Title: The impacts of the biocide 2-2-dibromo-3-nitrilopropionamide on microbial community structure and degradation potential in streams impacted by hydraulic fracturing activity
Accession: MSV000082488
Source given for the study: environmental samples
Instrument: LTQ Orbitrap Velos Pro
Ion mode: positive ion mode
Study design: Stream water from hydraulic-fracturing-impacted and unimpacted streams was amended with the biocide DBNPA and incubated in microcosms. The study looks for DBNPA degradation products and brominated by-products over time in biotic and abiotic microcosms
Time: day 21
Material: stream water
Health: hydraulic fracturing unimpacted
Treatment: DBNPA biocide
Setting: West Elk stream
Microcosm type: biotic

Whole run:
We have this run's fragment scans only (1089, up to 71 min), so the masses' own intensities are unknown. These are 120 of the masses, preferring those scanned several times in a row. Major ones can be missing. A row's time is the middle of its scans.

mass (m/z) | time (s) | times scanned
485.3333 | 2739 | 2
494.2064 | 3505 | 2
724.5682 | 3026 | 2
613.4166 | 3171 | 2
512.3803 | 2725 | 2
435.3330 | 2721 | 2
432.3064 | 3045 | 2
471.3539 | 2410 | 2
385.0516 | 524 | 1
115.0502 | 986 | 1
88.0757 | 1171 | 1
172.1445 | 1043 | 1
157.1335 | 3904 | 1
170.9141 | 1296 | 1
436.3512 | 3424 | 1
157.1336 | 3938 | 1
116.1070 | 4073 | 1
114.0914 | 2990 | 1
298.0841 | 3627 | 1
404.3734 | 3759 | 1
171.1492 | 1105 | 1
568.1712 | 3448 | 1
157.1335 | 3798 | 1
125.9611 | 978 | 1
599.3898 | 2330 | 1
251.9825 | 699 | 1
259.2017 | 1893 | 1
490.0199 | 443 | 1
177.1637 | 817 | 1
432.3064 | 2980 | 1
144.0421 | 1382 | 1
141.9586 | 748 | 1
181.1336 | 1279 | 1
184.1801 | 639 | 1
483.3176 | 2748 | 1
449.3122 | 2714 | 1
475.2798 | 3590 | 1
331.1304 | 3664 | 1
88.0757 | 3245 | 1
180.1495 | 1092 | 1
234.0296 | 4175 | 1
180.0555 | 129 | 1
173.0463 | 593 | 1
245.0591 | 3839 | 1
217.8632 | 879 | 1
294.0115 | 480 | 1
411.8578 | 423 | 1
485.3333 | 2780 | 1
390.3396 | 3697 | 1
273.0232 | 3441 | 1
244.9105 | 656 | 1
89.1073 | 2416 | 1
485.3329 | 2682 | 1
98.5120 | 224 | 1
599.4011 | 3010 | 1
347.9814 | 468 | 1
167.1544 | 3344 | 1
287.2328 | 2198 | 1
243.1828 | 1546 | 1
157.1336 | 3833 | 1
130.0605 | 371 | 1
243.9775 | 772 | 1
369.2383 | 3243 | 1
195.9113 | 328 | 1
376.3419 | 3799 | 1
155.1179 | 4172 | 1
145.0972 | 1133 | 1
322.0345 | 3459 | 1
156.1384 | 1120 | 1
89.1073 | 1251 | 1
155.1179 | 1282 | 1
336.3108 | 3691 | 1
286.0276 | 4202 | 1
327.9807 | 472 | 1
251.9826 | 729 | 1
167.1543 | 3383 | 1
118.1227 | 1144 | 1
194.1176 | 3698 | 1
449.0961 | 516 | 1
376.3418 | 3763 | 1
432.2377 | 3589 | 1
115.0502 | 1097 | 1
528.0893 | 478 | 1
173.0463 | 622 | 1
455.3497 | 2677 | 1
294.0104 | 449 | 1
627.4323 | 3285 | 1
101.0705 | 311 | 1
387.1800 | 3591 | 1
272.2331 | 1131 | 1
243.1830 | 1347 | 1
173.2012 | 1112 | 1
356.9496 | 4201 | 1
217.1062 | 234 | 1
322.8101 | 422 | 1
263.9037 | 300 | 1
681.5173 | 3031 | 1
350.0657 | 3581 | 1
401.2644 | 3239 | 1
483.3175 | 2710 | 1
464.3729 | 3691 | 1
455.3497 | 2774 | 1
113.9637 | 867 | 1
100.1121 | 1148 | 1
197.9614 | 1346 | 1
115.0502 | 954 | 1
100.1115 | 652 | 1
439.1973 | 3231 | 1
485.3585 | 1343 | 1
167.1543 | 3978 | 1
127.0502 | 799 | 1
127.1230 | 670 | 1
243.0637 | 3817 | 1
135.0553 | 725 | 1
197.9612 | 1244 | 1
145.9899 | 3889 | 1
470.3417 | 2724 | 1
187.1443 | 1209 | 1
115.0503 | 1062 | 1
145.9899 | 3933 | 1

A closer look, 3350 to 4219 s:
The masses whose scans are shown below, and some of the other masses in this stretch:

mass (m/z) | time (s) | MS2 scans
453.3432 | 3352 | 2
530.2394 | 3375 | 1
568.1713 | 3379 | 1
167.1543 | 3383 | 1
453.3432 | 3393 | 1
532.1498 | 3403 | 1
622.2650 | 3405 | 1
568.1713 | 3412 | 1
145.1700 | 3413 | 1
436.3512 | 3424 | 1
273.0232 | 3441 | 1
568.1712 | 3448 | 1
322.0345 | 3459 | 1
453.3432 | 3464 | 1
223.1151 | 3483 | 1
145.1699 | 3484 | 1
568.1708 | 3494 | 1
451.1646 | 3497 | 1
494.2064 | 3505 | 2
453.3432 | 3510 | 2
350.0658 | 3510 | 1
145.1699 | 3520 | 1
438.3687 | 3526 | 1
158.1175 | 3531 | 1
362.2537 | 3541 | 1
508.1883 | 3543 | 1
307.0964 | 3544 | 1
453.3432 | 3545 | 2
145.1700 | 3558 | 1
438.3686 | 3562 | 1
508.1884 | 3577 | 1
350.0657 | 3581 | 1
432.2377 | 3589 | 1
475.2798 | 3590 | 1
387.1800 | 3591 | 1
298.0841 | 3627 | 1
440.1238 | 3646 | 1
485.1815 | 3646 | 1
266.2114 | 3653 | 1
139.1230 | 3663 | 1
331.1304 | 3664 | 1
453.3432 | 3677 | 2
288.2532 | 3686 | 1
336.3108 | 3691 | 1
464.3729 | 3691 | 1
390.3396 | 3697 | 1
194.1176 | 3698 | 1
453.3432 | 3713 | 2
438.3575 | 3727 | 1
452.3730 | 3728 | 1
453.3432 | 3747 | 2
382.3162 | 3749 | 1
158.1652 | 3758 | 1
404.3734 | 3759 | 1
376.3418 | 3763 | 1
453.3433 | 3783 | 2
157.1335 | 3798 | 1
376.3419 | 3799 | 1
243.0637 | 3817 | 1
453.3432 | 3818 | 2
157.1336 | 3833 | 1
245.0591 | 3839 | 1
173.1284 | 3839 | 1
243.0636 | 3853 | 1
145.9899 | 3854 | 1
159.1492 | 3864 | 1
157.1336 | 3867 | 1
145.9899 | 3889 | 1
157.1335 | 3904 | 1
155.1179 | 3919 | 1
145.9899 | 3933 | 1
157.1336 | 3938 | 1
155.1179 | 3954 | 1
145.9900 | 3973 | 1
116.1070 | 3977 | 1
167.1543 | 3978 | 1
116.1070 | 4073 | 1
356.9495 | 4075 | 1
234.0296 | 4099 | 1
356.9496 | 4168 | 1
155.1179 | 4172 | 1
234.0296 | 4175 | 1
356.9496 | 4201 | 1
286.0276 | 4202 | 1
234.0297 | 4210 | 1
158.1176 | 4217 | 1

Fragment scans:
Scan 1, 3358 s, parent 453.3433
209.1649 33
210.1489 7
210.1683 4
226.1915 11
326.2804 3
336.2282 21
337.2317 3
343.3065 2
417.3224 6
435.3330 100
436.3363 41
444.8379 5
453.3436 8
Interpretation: Ion formula C24H45N4O4+; adduct and structure open. Estimated probability 1.00. Likely class: Lactams.
Annotated peaks:
453.3436: precursor
435.3330: C24H43N4O3+ loss of H2O
417.3224: C24H41N4O2+ loss of 2 H2O
336.2282: C18H30N3O3+ loss of C6H15NO
226.1915: C12H24N3O+
210.1489: C12H20NO2+
209.1649: C12H21N2O+

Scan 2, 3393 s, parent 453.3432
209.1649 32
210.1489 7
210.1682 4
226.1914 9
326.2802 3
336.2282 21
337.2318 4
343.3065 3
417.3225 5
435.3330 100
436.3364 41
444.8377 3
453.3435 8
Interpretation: Ion formula C24H45N4O4+; adduct and structure open. Estimated probability 1.00. Likely class: Lactams.
Annotated peaks:
453.3435: precursor
435.3330: C24H43N4O3+ loss of H2O
417.3225: C24H41N4O2+ loss of 2 H2O
336.2282: C18H30N3O3+ loss of C6H15NO
226.1914: C12H24N3O+
210.1489: C12H20NO2+
209.1649: C12H21N2O+

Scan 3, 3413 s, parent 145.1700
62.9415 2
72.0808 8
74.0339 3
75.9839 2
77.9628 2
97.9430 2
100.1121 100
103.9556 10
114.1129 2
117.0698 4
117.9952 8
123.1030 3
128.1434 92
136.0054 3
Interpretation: Likely formula C8H20N2 ([M+H]+, ion C8H21N2+). Estimated probability 0.96. Likely class: Organonitrogen compounds.
Annotated peaks:
128.1434: C8H18N+ loss of NH3
100.1121: C6H14N+ loss of C2H7N
72.0808: C4H10N+ loss of C4H11N

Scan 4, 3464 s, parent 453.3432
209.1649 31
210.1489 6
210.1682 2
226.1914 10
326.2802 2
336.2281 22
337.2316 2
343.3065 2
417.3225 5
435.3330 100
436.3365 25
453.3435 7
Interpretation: Ion formula C24H45N4O4+; adduct and structure open. Estimated probability 1.00. Likely class: Lactams.
Annotated peaks:
453.3435: precursor
435.3330: C24H43N4O3+ loss of H2O
417.3225: C24H41N4O2+ loss of 2 H2O
336.2281: C18H30N3O3+ loss of C6H15NO
226.1914: C12H24N3O+
210.1489: C12H20NO2+
209.1649: C12H21N2O+

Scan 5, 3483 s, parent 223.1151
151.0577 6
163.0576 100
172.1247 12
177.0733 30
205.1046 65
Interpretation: Likely formula C13H18OS ([M+H]+, ion C13H19OS+). Estimated probability 0.90. Likely class: Thiophenols.
Annotated peaks:
205.1046: C13H17S+ loss of H2O
177.0733: C11H13S+ loss of C2H6O
172.1247: C13H16+•
163.0576: C10H11S+ loss of C3H8O
151.0577: C9H11S+ loss of C4H8O

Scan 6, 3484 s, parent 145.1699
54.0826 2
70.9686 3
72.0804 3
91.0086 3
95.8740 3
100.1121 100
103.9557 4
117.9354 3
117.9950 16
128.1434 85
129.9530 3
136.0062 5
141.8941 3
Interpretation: Likely formula C8H20N2 ([M+H]+, ion C8H21N2+). Estimated probability 0.97. Likely class: Organonitrogen compounds.
Annotated peaks:
128.1434: C8H18N+ loss of NH3
100.1121: C6H14N+ loss of C2H7N

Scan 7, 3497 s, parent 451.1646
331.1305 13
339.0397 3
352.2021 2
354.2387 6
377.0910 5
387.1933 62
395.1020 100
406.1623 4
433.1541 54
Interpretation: Mass differences fit H2O to 433.1541, C4H8 to 395.1020. Formula: undetermined. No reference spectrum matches.

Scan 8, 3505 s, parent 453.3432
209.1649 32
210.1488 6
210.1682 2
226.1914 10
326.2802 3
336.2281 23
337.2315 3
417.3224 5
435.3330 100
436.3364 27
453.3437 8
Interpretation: Ion formula C24H45N4O4+; adduct and structure open. Estimated probability 1.00. Likely class: Lactams.
Annotated peaks:
453.3437: precursor
435.3330: C24H43N4O3+ loss of H2O
417.3224: C24H41N4O2+ loss of 2 H2O
336.2281: C18H30N3O3+ loss of C6H15NO
226.1914: C12H24N3O+
210.1488: C12H20NO2+
209.1649: C12H21N2O+

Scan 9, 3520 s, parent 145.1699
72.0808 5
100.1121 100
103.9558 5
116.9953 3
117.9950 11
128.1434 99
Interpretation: Likely formula C8H20N2 ([M+H]+, ion C8H21N2+). Estimated probability 0.98. Likely class: Organonitrogen compounds.
Annotated peaks:
128.1434: C8H18N+ loss of NH3
100.1121: C6H14N+ loss of C2H7N
72.0808: C4H10N+ loss of C4H11N

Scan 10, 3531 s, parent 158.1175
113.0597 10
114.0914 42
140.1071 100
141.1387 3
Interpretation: Likely formula C8H15NO2 ([M+H]+, ion C8H16NO2+). Estimated probability 0.89.
Annotated peaks:
140.1071: C8H14NO+ loss of H2O
114.0914: C6H12NO+ loss of C2H4O
113.0597: C6H9O2+ loss of C2H7N

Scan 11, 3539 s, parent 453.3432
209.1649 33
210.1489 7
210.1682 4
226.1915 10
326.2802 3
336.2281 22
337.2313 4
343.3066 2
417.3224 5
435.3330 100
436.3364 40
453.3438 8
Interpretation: Ion formula C24H45N4O4+; adduct and structure open. Estimated probability 1.00. Likely class: Lactams.
Annotated peaks:
453.3438: precursor
435.3330: C24H43N4O3+ loss of H2O
417.3224: C24H41N4O2+ loss of 2 H2O
336.2281: C18H30N3O3+ loss of C6H15NO
226.1915: C12H24N3O+
210.1489: C12H20NO2+
209.1649: C12H21N2O+

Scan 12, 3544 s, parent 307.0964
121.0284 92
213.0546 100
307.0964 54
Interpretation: Likely formula C19H14O4 ([M+H]+, ion C19H15O4+). Estimated probability 0.97.
Annotated peaks:
307.0964: precursor
213.0546: C13H9O3+ loss of C6H6O
121.0284: C7H5O2+ loss of C12H10O2

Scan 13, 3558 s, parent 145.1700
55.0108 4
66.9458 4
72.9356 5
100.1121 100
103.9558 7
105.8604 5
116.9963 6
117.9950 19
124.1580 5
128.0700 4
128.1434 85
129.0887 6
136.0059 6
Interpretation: Tentative composition C8H21N2+. The call may need more than this one scan. Estimated probability 0.81.
Annotated peaks:
128.1434: C8H18N+ loss of NH3
100.1121: C6H14N+ loss of C2H7N

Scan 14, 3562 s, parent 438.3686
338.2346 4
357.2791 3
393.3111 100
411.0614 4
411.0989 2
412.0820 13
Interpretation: Mass differences fit C2H7N to 393.3111. Formula candidates: C25H48N3O3+, score 0.12. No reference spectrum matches.

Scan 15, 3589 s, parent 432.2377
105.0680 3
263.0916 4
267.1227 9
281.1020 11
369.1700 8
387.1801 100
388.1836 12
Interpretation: Mass differences fit C2H7N to 387.1801. Formula candidates: C24H34NO6+, score 0.52. If C24H34NO6+: assigned product ions: 387.1801 C22H27O6+, 369.1700 C22H25O5+, 281.1020 C14H17O6+, 267.1227 C14H19O5+. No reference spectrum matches.

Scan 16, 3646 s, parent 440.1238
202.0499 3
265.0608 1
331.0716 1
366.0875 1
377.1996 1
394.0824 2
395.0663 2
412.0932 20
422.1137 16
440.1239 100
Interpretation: Likely formula C25H17N3O5 ([M+H]+, ion C25H18N3O5+). Estimated probability 0.92.
Annotated peaks:
440.1239: precursor
422.1137: C25H16N3O4+ loss of H2O
412.0932: C23H14N3O5+ loss of C2H4
394.0824: C23H12N3O4+ loss of C2H6O
366.0875: C22H12N3O3+ loss of C3H6O2
265.0608: C15H9N2O3+ loss of C10H9NO2
202.0499: C11H8NO3+

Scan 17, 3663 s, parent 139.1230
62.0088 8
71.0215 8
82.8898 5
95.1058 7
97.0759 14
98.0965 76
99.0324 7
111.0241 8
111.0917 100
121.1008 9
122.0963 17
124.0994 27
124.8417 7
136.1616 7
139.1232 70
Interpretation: Ion formula C8H15N2+; adduct and structure open. Estimated probability 1.00.
Annotated peaks:
139.1232: precursor
122.0963: C8H12N+ loss of NH3
111.0917: C6H11N2+ loss of C2H4
98.0965: C6H12N+ loss of C2H3N
97.0759: C5H9N2+ loss of C3H6

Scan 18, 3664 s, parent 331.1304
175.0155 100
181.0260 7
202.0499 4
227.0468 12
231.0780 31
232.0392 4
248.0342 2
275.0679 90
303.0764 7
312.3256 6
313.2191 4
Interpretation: Tentative composition C15H24O6P+. Estimated probability 0.50.
Annotated peaks:
275.0679: C11H16O6P+ loss of C4H8
231.0780: C10H16O4P+ loss of C5H8O2
227.0468: C10H12O4P+ loss of C5H12O2
181.0260: C5H10O5P+ loss of C10H14O
175.0155: C6H8O4P+ loss of C9H16O2
Ranked candidates for C15H23O6P [M+H]+:
CCCCOP(=O)(OCC1(CO)COC1)Oc1ccccc1 (in silico): 0.15
other: 0.85

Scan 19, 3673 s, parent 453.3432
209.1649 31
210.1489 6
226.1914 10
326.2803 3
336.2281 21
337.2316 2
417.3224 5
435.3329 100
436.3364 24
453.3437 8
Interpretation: Ion formula C24H45N4O4+; adduct and structure open. Estimated probability 1.00. Likely class: Lactams.
Annotated peaks:
453.3437: precursor
435.3329: C24H43N4O3+ loss of H2O
417.3224: C24H41N4O2+ loss of 2 H2O
336.2281: C18H30N3O3+ loss of C6H15NO
226.1914: C12H24N3O+
210.1489: C12H20NO2+
209.1649: C12H21N2O+

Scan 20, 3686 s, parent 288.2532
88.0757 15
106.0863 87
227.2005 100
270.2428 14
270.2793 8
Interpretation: Likely Lauryl diethanolamide, CCCCCCCCCCCC(=O)N(CCO)CCO or a close isomer (C16H33NO3, [M+H]+). Estimated probability 0.85. Likely class: Fatty Acyls.
Annotated peaks:
270.2428: C16H32NO2+ loss of H2O
227.2005: C14H27O2+ loss of C2H7NO
106.0863: C4H12NO2+ loss of C12H22O
88.0757: C4H10NO+

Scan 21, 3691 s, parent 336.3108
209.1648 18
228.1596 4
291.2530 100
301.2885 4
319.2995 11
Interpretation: Mass differences fit C2H7N to 291.2530. Formula: undetermined. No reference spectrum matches.

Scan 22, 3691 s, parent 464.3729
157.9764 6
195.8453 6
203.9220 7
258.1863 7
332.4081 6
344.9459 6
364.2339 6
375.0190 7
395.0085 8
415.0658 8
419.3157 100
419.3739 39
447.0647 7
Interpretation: Tentative composition C28H50NO4+. Estimated probability 0.71.
Annotated peaks:
419.3739: C27H49NO2+•
419.3157: C26H43O4+ loss of C2H7N

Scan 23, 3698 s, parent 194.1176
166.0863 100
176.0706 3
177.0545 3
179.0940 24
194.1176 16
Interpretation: Likely formula C11H15NO2 ([M+H]+, ion C11H16NO2+). Estimated probability 0.90.
Annotated peaks:
194.1176: precursor
179.0940: C10H13NO2+•
166.0863: C9H12NO2+ loss of C2H4
Ranked candidates for C11H15NO2 [M+H]+:
Ethyl 4-(dimethylamino)benzoate, CCOC(=O)c1ccc(N(C)C)cc1: 0.16
other: 0.84

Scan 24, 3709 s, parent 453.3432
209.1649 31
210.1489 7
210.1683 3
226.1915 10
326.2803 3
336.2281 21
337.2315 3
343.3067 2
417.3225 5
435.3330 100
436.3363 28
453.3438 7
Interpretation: Ion formula C24H45N4O4+; adduct and structure open. Estimated probability 1.00. Likely class: Lactams.
Annotated peaks:
453.3438: precursor
435.3330: C24H43N4O3+ loss of H2O
417.3225: C24H41N4O2+ loss of 2 H2O
336.2281: C18H30N3O3+ loss of C6H15NO
226.1915: C12H24N3O+
210.1489: C12H20NO2+
209.1649: C12H21N2O+

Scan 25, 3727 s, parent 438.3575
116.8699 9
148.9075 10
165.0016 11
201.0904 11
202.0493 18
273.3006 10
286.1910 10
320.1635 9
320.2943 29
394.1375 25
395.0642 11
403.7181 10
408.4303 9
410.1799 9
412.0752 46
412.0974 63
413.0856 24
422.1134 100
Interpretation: Tentative composition C26H48NO4+. Much of the strong signal is not assigned to this ion.

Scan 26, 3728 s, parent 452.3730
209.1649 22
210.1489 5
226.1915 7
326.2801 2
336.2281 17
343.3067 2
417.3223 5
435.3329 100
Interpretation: Formula candidates: C27H50NO4+, score 0.63. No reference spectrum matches.

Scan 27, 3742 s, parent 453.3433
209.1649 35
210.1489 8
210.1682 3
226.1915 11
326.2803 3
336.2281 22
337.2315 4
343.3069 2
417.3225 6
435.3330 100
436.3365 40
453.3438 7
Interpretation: Ion formula C24H45N4O4+; adduct and structure open. Estimated probability 1.00. Likely class: Lactams.
Annotated peaks:
453.3438: precursor
435.3330: C24H43N4O3+ loss of H2O
417.3225: C24H41N4O2+ loss of 2 H2O
336.2281: C18H30N3O3+ loss of C6H15NO
226.1915: C12H24N3O+
210.1489: C12H20NO2+
209.1649: C12H21N2O+

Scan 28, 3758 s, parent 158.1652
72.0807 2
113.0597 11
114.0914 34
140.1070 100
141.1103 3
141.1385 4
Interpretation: Tentative composition C8H20N3+. This ion alone may not settle the call. Much of the strong signal is not assigned to this ion.

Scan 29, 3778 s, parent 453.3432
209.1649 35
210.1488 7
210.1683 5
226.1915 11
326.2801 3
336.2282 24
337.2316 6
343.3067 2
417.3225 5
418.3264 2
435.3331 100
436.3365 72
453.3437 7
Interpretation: Ion formula C24H45N4O4+; adduct and structure open. Estimated probability 1.00. Likely class: Lactams.
Annotated peaks:
453.3437: precursor
435.3331: C24H43N4O3+ loss of H2O
417.3225: C24H41N4O2+ loss of 2 H2O
336.2282: C18H30N3O3+ loss of C6H15NO
226.1915: C12H24N3O+
210.1488: C12H20NO2+
209.1649: C12H21N2O+

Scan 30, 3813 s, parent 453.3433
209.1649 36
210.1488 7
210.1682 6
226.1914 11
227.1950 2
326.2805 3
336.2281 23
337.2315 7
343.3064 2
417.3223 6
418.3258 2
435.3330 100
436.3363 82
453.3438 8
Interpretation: Ion formula C24H45N4O4+; adduct and structure open. Estimated probability 1.00. Likely class: Lactams.
Annotated peaks:
453.3438: precursor
435.3330: C24H43N4O3+ loss of H2O
417.3223: C24H41N4O2+ loss of 2 H2O
336.2281: C18H30N3O3+ loss of C6H15NO
226.1914: C12H24N3O+
210.1488: C12H20NO2+
209.1649: C12H21N2O+

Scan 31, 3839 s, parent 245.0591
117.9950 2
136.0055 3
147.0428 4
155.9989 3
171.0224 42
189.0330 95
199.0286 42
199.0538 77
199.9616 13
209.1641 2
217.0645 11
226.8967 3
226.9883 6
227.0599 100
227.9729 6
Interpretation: Mass differences fit CO to 217.0645, CH2O2 to 199.0538. Formula: undetermined. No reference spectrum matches.

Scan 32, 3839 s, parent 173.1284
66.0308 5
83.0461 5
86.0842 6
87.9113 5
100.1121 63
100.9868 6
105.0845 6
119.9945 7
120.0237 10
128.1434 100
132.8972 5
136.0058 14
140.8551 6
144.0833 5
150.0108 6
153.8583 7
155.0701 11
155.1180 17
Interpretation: Tentative composition C8H17N2O2+. The call may need more than this one scan. Much of the strong signal is not assigned to this ion.

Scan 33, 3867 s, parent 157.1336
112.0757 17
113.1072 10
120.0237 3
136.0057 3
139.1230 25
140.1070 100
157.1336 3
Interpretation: Likely formula C8H16N2O ([M+H]+, ion C8H17N2O+). Estimated probability 0.81.
Annotated peaks:
157.1336: precursor
140.1070: C8H14NO+ loss of NH3
139.1230: C8H15N2+ loss of H2O
113.1072: C6H13N2+ loss of C2H4O
112.0757: C6H10NO+ loss of C2H7N
Ranked candidates for C8H16N2O [M+H]+:
1-(3-aminopropyl)piperidin-2-one, NCCCN1CCCCC1=O: 0.05
N-(3-aminopropyl)-2-methylbut-2-enamide, CC=C(C)C(=O)NCCCN: 0.04
N-(3-aminopropyl)cyclobutanecarboxamide, NCCCNC(=O)C1CCC1: 0.03
other: 0.88

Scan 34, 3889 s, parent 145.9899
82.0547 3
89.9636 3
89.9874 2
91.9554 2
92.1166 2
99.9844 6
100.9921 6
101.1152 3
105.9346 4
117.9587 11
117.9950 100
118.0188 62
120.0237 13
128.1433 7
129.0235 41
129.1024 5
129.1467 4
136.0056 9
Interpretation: Mass differences fit CO to 117.9950, C2H4 to 117.9587. Formula: undetermined. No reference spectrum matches.

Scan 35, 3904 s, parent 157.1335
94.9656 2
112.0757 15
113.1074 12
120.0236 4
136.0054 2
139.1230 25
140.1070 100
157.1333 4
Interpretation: Likely formula C8H16N2O ([M+H]+, ion C8H17N2O+). Estimated probability 0.81.
Annotated peaks:
157.1333: precursor
140.1070: C8H14NO+ loss of NH3
139.1230: C8H15N2+ loss of H2O
113.1074: C6H13N2+ loss of C2H4O
112.0757: C6H10NO+ loss of C2H7N
Ranked candidates for C8H16N2O [M+H]+:
1-(3-aminopropyl)piperidin-2-one, NCCCN1CCCCC1=O: 0.05
N-(3-aminopropyl)-2-methylbut-2-enamide, CC=C(C)C(=O)NCCCN: 0.04
N-(3-aminopropyl)cyclobutanecarboxamide, NCCCNC(=O)C1CCC1: 0.03
other: 0.88

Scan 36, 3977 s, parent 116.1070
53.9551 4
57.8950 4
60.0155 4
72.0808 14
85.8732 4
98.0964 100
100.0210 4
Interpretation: Ion formula C6H14NO+; adduct and structure open. Estimated probability 1.00.
Annotated peaks:
98.0964: C6H12N+ loss of H2O
72.0808: C4H10N+ loss of C2H4O

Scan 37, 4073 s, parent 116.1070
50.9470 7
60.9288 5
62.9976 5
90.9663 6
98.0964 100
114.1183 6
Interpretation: Ion formula C6H14NO+; adduct and structure open. Estimated probability 1.00.
Annotated peaks:
98.0964: C6H12N+ loss of H2O

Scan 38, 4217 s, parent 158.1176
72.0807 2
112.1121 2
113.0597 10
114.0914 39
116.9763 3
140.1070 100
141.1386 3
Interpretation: Likely formula C8H15NO2 ([M+H]+, ion C8H16NO2+). Estimated probability 0.89.
Annotated peaks:
140.1070: C8H14NO+ loss of H2O
114.0914: C6H12NO+ loss of C2H4O
113.0597: C6H9O2+ loss of C2H7N

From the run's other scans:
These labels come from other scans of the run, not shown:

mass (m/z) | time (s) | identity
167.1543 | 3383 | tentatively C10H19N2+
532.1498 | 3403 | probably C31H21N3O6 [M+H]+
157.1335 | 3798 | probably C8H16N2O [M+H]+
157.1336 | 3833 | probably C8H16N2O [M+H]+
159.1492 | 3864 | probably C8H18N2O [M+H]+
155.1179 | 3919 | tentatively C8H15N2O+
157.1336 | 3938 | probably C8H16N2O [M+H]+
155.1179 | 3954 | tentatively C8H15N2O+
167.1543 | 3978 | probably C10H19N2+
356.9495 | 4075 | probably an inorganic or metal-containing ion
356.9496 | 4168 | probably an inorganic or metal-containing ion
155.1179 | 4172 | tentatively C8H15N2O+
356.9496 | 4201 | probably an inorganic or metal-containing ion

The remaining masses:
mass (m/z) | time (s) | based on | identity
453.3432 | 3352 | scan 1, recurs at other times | C24H45N4O4+ (perhaps background, or a peak's tail)
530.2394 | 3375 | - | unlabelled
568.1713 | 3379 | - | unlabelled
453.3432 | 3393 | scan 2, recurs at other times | C24H45N4O4+ (perhaps background, or a peak's tail)
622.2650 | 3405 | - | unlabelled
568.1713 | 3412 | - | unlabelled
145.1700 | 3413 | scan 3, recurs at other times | probably C8H20N2 [M+H]+ (perhaps background, or a peak's tail)
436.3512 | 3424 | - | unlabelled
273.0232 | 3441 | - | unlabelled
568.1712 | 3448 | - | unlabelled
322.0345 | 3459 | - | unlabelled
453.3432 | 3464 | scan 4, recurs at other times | C24H45N4O4+ (perhaps background, or a peak's tail)
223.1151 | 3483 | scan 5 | probably C13H18OS [M+H]+
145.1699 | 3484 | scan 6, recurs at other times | probably C8H20N2 [M+H]+ (perhaps background, or a peak's tail)
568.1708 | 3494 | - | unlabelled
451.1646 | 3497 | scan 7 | unlabelled
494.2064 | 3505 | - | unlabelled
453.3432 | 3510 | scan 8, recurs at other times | C24H45N4O4+ (perhaps background, or a peak's tail)
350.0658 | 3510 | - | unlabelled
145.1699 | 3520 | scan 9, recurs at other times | probably C8H20N2 [M+H]+ (perhaps background, or a peak's tail)
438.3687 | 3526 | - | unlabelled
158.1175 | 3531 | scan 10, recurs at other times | probably C8H15NO2 [M+H]+ (perhaps background, or a peak's tail)
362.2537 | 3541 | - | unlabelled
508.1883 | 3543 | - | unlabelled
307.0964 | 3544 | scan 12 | probably C19H14O4 [M+H]+
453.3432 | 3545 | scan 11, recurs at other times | C24H45N4O4+ (perhaps background, or a peak's tail)
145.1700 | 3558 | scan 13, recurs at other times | tentatively C8H21N2+ (perhaps background, or a peak's tail)
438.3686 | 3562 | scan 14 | unlabelled
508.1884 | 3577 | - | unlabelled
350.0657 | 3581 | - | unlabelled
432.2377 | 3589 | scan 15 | unlabelled
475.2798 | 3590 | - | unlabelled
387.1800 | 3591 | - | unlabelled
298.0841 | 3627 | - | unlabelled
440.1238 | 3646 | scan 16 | probably C25H17N3O5 [M+H]+
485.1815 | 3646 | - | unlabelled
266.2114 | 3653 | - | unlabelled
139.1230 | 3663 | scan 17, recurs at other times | C8H15N2+ (perhaps background, or a peak's tail)
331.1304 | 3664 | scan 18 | tentatively C15H24O6P+
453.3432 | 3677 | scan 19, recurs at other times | C24H45N4O4+ (perhaps background, or a peak's tail)
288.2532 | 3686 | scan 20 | likely Lauryl diethanolamide or an isomer, C16H33NO3 [M+H]+, usually a lab contaminant
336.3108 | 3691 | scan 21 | unlabelled
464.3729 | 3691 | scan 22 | tentatively C28H50NO4+
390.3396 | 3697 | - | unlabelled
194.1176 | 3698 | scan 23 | probably C11H15NO2 [M+H]+
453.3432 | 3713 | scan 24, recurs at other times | C24H45N4O4+ (perhaps background, or a peak's tail)
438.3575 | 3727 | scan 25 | tentatively C26H48NO4+ (the spectrum may be mixed)
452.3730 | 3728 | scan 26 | unlabelled
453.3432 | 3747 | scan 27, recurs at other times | C24H45N4O4+ (perhaps background, or a peak's tail)
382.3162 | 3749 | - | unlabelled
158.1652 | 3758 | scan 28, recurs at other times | tentatively C8H20N3+ (the spectrum may be mixed) (perhaps background, or a peak's tail)
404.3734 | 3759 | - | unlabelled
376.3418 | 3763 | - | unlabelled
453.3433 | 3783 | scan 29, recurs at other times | C24H45N4O4+ (perhaps background, or a peak's tail)
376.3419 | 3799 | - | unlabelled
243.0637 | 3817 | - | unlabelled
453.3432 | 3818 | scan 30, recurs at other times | C24H45N4O4+ (perhaps background, or a peak's tail)
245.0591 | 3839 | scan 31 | unlabelled
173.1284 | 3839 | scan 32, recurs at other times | tentatively C8H17N2O2+ (the spectrum may be mixed) (perhaps background, or a peak's tail)
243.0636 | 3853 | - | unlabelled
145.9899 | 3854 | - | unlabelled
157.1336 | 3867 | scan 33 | probably C8H16N2O [M+H]+
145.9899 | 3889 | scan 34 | unlabelled
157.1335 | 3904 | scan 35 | probably C8H16N2O [M+H]+
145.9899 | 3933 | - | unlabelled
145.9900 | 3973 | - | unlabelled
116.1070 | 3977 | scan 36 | C6H14NO+
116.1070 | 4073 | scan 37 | C6H14NO+
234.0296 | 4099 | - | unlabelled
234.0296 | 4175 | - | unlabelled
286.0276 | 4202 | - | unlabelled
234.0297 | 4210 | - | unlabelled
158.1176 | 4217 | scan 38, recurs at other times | probably C8H15NO2 [M+H]+ (perhaps background, or a peak's tail)